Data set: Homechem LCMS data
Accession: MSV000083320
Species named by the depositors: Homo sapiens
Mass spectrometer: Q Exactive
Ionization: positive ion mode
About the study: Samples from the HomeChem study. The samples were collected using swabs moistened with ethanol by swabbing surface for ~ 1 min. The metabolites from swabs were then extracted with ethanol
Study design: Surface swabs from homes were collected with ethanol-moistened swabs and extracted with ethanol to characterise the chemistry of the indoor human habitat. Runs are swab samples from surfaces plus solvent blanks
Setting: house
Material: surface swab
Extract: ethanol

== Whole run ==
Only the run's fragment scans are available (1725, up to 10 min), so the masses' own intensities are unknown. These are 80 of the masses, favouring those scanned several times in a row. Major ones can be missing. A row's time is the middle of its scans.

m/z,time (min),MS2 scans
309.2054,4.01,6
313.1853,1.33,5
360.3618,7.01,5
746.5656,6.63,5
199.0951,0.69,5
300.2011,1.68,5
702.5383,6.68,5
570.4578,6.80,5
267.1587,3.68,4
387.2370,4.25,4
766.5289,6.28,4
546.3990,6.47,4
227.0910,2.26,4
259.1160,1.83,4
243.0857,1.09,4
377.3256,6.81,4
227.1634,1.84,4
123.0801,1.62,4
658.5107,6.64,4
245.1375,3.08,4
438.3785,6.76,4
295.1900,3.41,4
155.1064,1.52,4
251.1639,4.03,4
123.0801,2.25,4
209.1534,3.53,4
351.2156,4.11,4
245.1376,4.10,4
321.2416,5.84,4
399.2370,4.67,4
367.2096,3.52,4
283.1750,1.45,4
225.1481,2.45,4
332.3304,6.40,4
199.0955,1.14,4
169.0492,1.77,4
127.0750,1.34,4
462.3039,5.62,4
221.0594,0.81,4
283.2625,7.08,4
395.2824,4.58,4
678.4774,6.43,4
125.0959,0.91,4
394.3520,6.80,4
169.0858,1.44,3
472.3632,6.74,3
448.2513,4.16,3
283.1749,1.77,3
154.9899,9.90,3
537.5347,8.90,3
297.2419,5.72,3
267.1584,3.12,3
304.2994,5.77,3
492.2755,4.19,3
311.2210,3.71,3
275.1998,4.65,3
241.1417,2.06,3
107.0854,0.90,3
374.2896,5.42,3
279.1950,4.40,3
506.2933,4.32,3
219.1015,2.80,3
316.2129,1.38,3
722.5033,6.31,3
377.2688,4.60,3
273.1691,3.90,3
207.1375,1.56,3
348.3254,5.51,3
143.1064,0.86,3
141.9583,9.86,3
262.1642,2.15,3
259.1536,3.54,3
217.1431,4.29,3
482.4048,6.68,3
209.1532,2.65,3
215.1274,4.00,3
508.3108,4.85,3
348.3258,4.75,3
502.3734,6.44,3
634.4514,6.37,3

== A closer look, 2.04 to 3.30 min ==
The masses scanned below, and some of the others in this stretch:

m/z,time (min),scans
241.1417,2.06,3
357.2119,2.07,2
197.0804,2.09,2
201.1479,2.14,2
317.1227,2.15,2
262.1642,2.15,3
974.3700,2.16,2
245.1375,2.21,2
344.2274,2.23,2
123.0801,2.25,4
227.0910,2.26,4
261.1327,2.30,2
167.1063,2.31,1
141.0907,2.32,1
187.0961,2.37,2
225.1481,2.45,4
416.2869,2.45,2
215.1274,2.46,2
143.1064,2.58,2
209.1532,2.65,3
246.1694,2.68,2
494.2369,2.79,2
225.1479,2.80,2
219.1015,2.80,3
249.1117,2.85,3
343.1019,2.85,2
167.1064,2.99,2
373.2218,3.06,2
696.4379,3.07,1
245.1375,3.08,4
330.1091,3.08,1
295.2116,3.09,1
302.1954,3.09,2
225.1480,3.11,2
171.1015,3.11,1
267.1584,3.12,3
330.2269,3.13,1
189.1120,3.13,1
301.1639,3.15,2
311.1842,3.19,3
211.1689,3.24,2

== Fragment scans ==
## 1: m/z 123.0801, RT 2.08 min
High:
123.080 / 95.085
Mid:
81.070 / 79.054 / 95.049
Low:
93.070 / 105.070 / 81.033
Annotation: Composition C8H11O+; not identified further. Estimated probability 1.00.
Peak assignments: 79.054: C6H7+ (C2H4O lost); 81.033: C5H5O+ (C3H6 lost); 81.070: C6H9+ (C2H2O lost); 93.070: C7H9+ (CH2O lost); 95.049: C6H7O+ (C2H4 lost); 95.085: C7H11+ (CO lost); 105.070: C8H9+ (H2O lost); 123.080: precursor

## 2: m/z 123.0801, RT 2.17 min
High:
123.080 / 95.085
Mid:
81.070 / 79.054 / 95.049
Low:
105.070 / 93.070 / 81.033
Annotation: Composition C8H11O+; not identified further. Estimated probability 1.00.
Peak assignments: 79.054: C6H7+ (C2H4O lost); 81.033: C5H5O+ (C3H6 lost); 81.070: C6H9+ (C2H2O lost); 93.070: C7H9+ (CH2O lost); 95.049: C6H7O+ (C2H4 lost); 95.085: C7H11+ (CO lost); 105.070: C8H9+ (H2O lost); 123.080: precursor

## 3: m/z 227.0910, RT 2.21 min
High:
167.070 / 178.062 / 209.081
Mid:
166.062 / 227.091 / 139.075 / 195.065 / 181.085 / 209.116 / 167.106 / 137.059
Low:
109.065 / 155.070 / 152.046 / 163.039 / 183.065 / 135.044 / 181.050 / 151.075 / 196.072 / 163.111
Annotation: Ion C11H15O5+, likely [M+H]+ of C11H14O5; structure open. Estimated probability 0.83.
Peak assignments: 109.065: C7H9O+; 135.044: C8H7O2+ (C3H8O3 lost); 137.059: C8H9O2+ (C3H6O3 lost); 139.075: C8H11O2+ (C3H4O3 lost); 151.075: C9H11O2+ (C2H4O3 lost); 155.070: C8H11O3+ (C3H4O2 lost); 163.039: C9H7O3+; 166.062: C9H10O3+•; 167.070: C9H11O3+ (C2H4O2 lost); 178.062: C10H10O3+•; 181.050: C9H9O4+ (C2H6O lost); 181.085: C10H13O3+ (CH2O2 lost); 183.065: C9H11O4+ (C2H4O lost); 195.065: C10H11O4+ (CH4O lost); 209.081: C11H13O4+ (H2O lost); 227.091: precursor

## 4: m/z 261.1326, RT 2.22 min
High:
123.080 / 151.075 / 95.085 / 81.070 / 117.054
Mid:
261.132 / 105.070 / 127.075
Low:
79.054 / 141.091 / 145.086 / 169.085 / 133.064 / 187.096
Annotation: Composition C12H21O6+; not identified further. Estimated probability 0.99.
Peak assignments: 79.054: C6H7+; 81.070: C6H9+; 95.085: C7H11+; 105.070: C8H9+; 117.054: C5H9O3+; 123.080: C8H11O+; 127.075: C7H11O2+; 133.064: C9H9O+; 141.091: C8H13O2+; 145.086: C7H13O3+; 151.075: C9H11O2+; 169.085: C9H13O3+ (C3H8O3 lost); 187.096: C9H15O4+ (C3H6O2 lost); 261.132: precursor

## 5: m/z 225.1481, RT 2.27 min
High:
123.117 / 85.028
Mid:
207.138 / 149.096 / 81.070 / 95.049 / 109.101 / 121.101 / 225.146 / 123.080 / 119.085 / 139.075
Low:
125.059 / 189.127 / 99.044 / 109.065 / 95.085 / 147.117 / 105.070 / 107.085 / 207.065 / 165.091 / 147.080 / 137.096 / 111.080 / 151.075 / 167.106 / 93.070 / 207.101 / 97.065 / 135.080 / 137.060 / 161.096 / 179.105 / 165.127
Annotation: Composition C13H21O3+; not identified further. Estimated probability 1.00.
Peak assignments: 81.070: C6H9+; 85.028: C4H5O2+; 93.070: C7H9+; 95.049: C6H7O+; 95.085: C7H11+; 97.065: C6H9O+; 99.044: C5H7O2+; 105.070: C8H9+; 107.085: C8H11+; 109.065: C7H9O+; 109.101: C8H13+; 111.080: C7H11O+; 119.085: C9H11+; 121.101: C9H13+; 123.080: C8H11O+; 123.117: C9H15+; 125.059: C7H9O2+; 137.060: C8H9O2+ (C5H12O lost); 137.096: C9H13O+ (C4H8O2 lost); 139.075: C8H11O2+ (C5H10O lost); 147.080: C10H11O+; 147.117: C11H15+ (C2H6O3 lost); 149.096: C10H13O+ (C3H8O2 lost); 151.075: C9H11O2+ (C4H10O lost); 161.096: C11H13O+; 165.091: C10H13O2+ (C3H8O lost); 165.127: C11H17O+ (C2H4O2 lost); 167.106: C10H15O2+ (C3H6O lost); 179.105: C11H15O2+ (C2H6O lost); 189.127: C13H17O+ (2 H2O lost); 207.138: C13H19O2+ (H2O lost); 225.146: precursor

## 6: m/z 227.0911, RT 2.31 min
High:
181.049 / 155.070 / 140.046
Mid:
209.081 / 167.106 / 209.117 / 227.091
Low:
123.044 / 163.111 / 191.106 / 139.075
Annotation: Ion C11H15O5+, likely [M+H]+ of C11H14O5; structure open. Estimated probability 0.98. Class: Organooxygen compounds.
Structure candidates for C11H14O5 [M+H]+, most likely first: COc1cc(C(=O)CCO)cc(OC)c1O, p=0.40; not listed, p=0.60
Peak assignments: 123.044: C7H7O2+; 139.075: C8H11O2+ (C3H4O3 lost); 140.046: C7H8O3+•; 155.070: C8H11O3+ (C3H4O2 lost); 181.049: C9H9O4+ (C2H6O lost); 209.081: C11H13O4+ (H2O lost); 227.091: precursor

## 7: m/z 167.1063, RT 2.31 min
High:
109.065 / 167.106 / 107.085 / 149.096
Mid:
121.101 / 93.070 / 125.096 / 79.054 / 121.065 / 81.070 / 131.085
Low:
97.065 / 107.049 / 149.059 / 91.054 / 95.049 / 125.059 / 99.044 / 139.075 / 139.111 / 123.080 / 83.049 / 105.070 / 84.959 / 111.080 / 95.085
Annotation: Composition C10H15O2+; not identified further. Estimated probability 1.00.
Peak assignments: 79.054: C6H7+ (C4H8O2 lost); 81.070: C6H9+ (C4H6O2 lost); 83.049: C5H7O+ (C5H8O lost); 91.054: C7H7+ (C3H8O2 lost); 93.070: C7H9+ (C3H6O2 lost); 95.049: C6H7O+ (C4H8O lost); 95.085: C7H11+ (C3H4O2 lost); 97.065: C6H9O+ (C4H6O lost); 99.044: C5H7O2+ (C5H8 lost); 105.070: C8H9+ (C2H6O2 lost); 107.049: C7H7O+ (C3H8O lost); 107.085: C8H11+ (C2H4O2 lost); 109.065: C7H9O+ (C3H6O lost); 111.080: C7H11O+ (C3H4O lost); 121.065: C8H9O+ (C2H6O lost); 121.101: C9H13+ (CH2O2 lost); 123.080: C8H11O+ (C2H4O lost); 125.059: C7H9O2+ (C3H6 lost); 131.085: C10H11+ (2 H2O lost); 139.075: C8H11O2+ (C2H4 lost); 139.111: C9H15O+ (CO lost); 149.096: C10H13O+ (H2O lost); 167.106: precursor

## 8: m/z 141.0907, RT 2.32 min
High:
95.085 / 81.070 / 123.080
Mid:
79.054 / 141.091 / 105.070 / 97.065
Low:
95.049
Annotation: Level 3: related to the [M+H]+ ion of Terrein, CC=CC1=CC(=O)C(O)C1O, with +H2 -O (-13.9793 Da). 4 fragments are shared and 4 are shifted. So [M+H]+ of C8H12O2. Reads as a carbonyl reduced to CH2.
Peak assignments: 79.054: C6H7+ (C2H6O2 lost); 81.070: C6H9+ (C2H4O2 lost); 95.049: C6H7O+ (C2H6O lost); 95.085: C7H11+ (CH2O2 lost); 97.065: C6H9O+ (C2H4O lost); 105.070: C8H9+ (2 H2O lost); 123.080: C8H11O+ (H2O lost); 141.091: precursor

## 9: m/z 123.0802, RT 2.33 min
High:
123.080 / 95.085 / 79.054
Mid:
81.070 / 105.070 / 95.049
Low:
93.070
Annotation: Composition C8H11O+; not identified further. Estimated probability 1.00.
Peak assignments: 79.054: C6H7+ (C2H4O lost); 81.070: C6H9+ (C2H2O lost); 93.070: C7H9+ (CH2O lost); 95.049: C6H7O+ (C2H4 lost); 95.085: C7H11+ (CO lost); 105.070: C8H9+ (H2O lost); 123.080: precursor

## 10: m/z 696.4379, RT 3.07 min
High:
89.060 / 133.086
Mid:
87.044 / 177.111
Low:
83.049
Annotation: Likely HO-PEG15-OH, OCCOCCOCCOCCOCCOCCOCCOCCOCCOCCOCCOCCOCCOCCOCCO (C30H62O16, [M+NH4]+). Estimated probability 0.89. Class: Organooxygen compounds.
Structure candidates for C30H62O16 [M+NH4]+, most likely first: HO-PEG15-OH, OCCOCCOCCOCCOCCOCCOCCOCCOCCOCCOCCOCCOCCOCCOCCO, p=0.89; not listed, p=0.11
Peak assignments: 83.049: C5H7O+; 87.044: C4H7O2+; 89.060: C4H9O2+ from *CCOCCO; 133.086: C6H13O3+ from *CCOCCOCCO; 177.111: C8H17O4+ from *CCOCCOCCOCCO

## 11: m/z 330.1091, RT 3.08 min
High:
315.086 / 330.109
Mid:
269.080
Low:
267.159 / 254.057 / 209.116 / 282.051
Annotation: Reads as metal adduct ion. Estimated probability 0.59.

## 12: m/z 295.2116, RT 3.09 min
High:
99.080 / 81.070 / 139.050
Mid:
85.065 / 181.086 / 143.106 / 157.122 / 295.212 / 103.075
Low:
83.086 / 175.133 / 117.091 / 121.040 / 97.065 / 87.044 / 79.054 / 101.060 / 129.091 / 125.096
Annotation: Tentative composition C14H31O6+. This scan alone may not settle the call. Estimated probability 0.62.
Peak assignments: 79.054: C6H7+; 81.070: C6H9+; 83.086: C6H11+; 85.065: C5H9O+; 87.044: C4H7O2+; 97.065: C6H9O+; 99.080: C6H11O+; 101.060: C5H9O2+; 103.075: C5H11O2+; 117.091: C6H13O2+; 129.091: C7H13O2+; 143.106: C8H15O2+; 157.122: C9H17O2+; 175.133: C9H19O3+; 295.212: precursor

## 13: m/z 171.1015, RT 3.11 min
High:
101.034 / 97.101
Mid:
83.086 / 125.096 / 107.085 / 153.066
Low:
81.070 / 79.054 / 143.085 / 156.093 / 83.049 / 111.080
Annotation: Composition C9H15O3+; not identified further.

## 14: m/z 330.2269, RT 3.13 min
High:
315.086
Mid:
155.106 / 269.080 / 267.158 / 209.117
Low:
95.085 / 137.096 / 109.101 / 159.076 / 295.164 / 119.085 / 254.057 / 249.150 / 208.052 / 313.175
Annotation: Composition C17H32NO5+; not identified further. This scan alone may not settle the call. Much of the strong signal is not assigned to this ion.

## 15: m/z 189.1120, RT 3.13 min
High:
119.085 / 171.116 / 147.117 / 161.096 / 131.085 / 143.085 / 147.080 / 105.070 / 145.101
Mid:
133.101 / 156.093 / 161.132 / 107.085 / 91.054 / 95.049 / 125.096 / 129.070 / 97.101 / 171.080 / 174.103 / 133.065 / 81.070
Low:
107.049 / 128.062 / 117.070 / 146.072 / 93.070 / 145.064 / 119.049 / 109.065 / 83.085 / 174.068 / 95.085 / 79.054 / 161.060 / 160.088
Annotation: Ion C9H17O4+, likely [M+H]+ of C9H16O4; structure open.

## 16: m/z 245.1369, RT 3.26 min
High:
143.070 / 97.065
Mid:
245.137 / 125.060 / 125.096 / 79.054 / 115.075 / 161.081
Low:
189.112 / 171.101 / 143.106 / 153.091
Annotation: Tentative composition C12H21O5+. This ion alone may not settle the call. Estimated probability 0.66.
Peak assignments: 79.054: C6H7+; 97.065: C6H9O+; 115.075: C6H11O2+; 125.060: C7H9O2+; 143.070: C7H11O3+; 143.106: C8H15O2+; 153.091: C9H13O2+ (C3H8O3 lost); 161.081: C7H13O4+ (C5H8O lost); 171.101: C9H15O3+ (C3H6O2 lost); 189.112: C9H17O4+ (C3H4O lost); 245.137: precursor

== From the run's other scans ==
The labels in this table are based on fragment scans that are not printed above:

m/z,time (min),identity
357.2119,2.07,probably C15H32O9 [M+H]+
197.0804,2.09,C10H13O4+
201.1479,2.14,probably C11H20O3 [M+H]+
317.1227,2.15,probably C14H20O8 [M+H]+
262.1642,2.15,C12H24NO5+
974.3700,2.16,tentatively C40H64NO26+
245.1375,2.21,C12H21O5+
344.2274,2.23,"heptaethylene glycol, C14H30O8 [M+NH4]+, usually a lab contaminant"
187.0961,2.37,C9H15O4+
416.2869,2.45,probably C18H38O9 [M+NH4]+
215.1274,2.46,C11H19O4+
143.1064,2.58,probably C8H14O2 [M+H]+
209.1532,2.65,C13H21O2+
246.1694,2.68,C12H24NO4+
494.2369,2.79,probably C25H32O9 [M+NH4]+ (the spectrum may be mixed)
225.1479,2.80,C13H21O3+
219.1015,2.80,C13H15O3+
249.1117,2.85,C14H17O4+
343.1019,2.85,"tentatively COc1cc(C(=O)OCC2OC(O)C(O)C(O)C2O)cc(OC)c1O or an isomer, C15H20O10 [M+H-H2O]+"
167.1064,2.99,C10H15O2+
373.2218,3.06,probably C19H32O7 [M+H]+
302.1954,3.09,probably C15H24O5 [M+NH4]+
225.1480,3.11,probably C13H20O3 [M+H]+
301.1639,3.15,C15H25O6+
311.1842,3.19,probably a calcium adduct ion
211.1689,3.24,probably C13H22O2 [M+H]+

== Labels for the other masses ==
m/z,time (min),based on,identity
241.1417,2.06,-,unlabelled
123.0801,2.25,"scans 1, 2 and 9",C8H11O+
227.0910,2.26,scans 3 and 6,probably C11H14O5 [M+H]+
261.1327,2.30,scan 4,C12H21O6+
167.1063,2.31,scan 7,C10H15O2+
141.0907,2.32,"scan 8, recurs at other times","probably C8H12O2 [M+H]+ (perhaps background, or a peak's tail)"
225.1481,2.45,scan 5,C13H21O3+
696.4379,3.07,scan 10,"likely HO-PEG15-OH, C30H62O16 [M+NH4]+, usually a lab contaminant"
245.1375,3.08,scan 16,tentatively C12H21O5+
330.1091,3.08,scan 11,probably a metal adduct ion
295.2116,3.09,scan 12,tentatively C14H31O6+
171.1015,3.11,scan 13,probably C9H15O3+
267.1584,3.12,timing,probably [M+H-H2O]+ of the molecule that gives 302.1954 (C15H24O5)
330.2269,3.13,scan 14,probably C17H32NO5+ (the spectrum may be mixed)
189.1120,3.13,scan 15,probably C9H16O4 [M+H]+

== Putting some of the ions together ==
- At 3.09 min, 2 masses probably come from one molecule, C15H24O5: 302.1954 [M+NH4]+ and 267.1584 [M+H-H2O]+.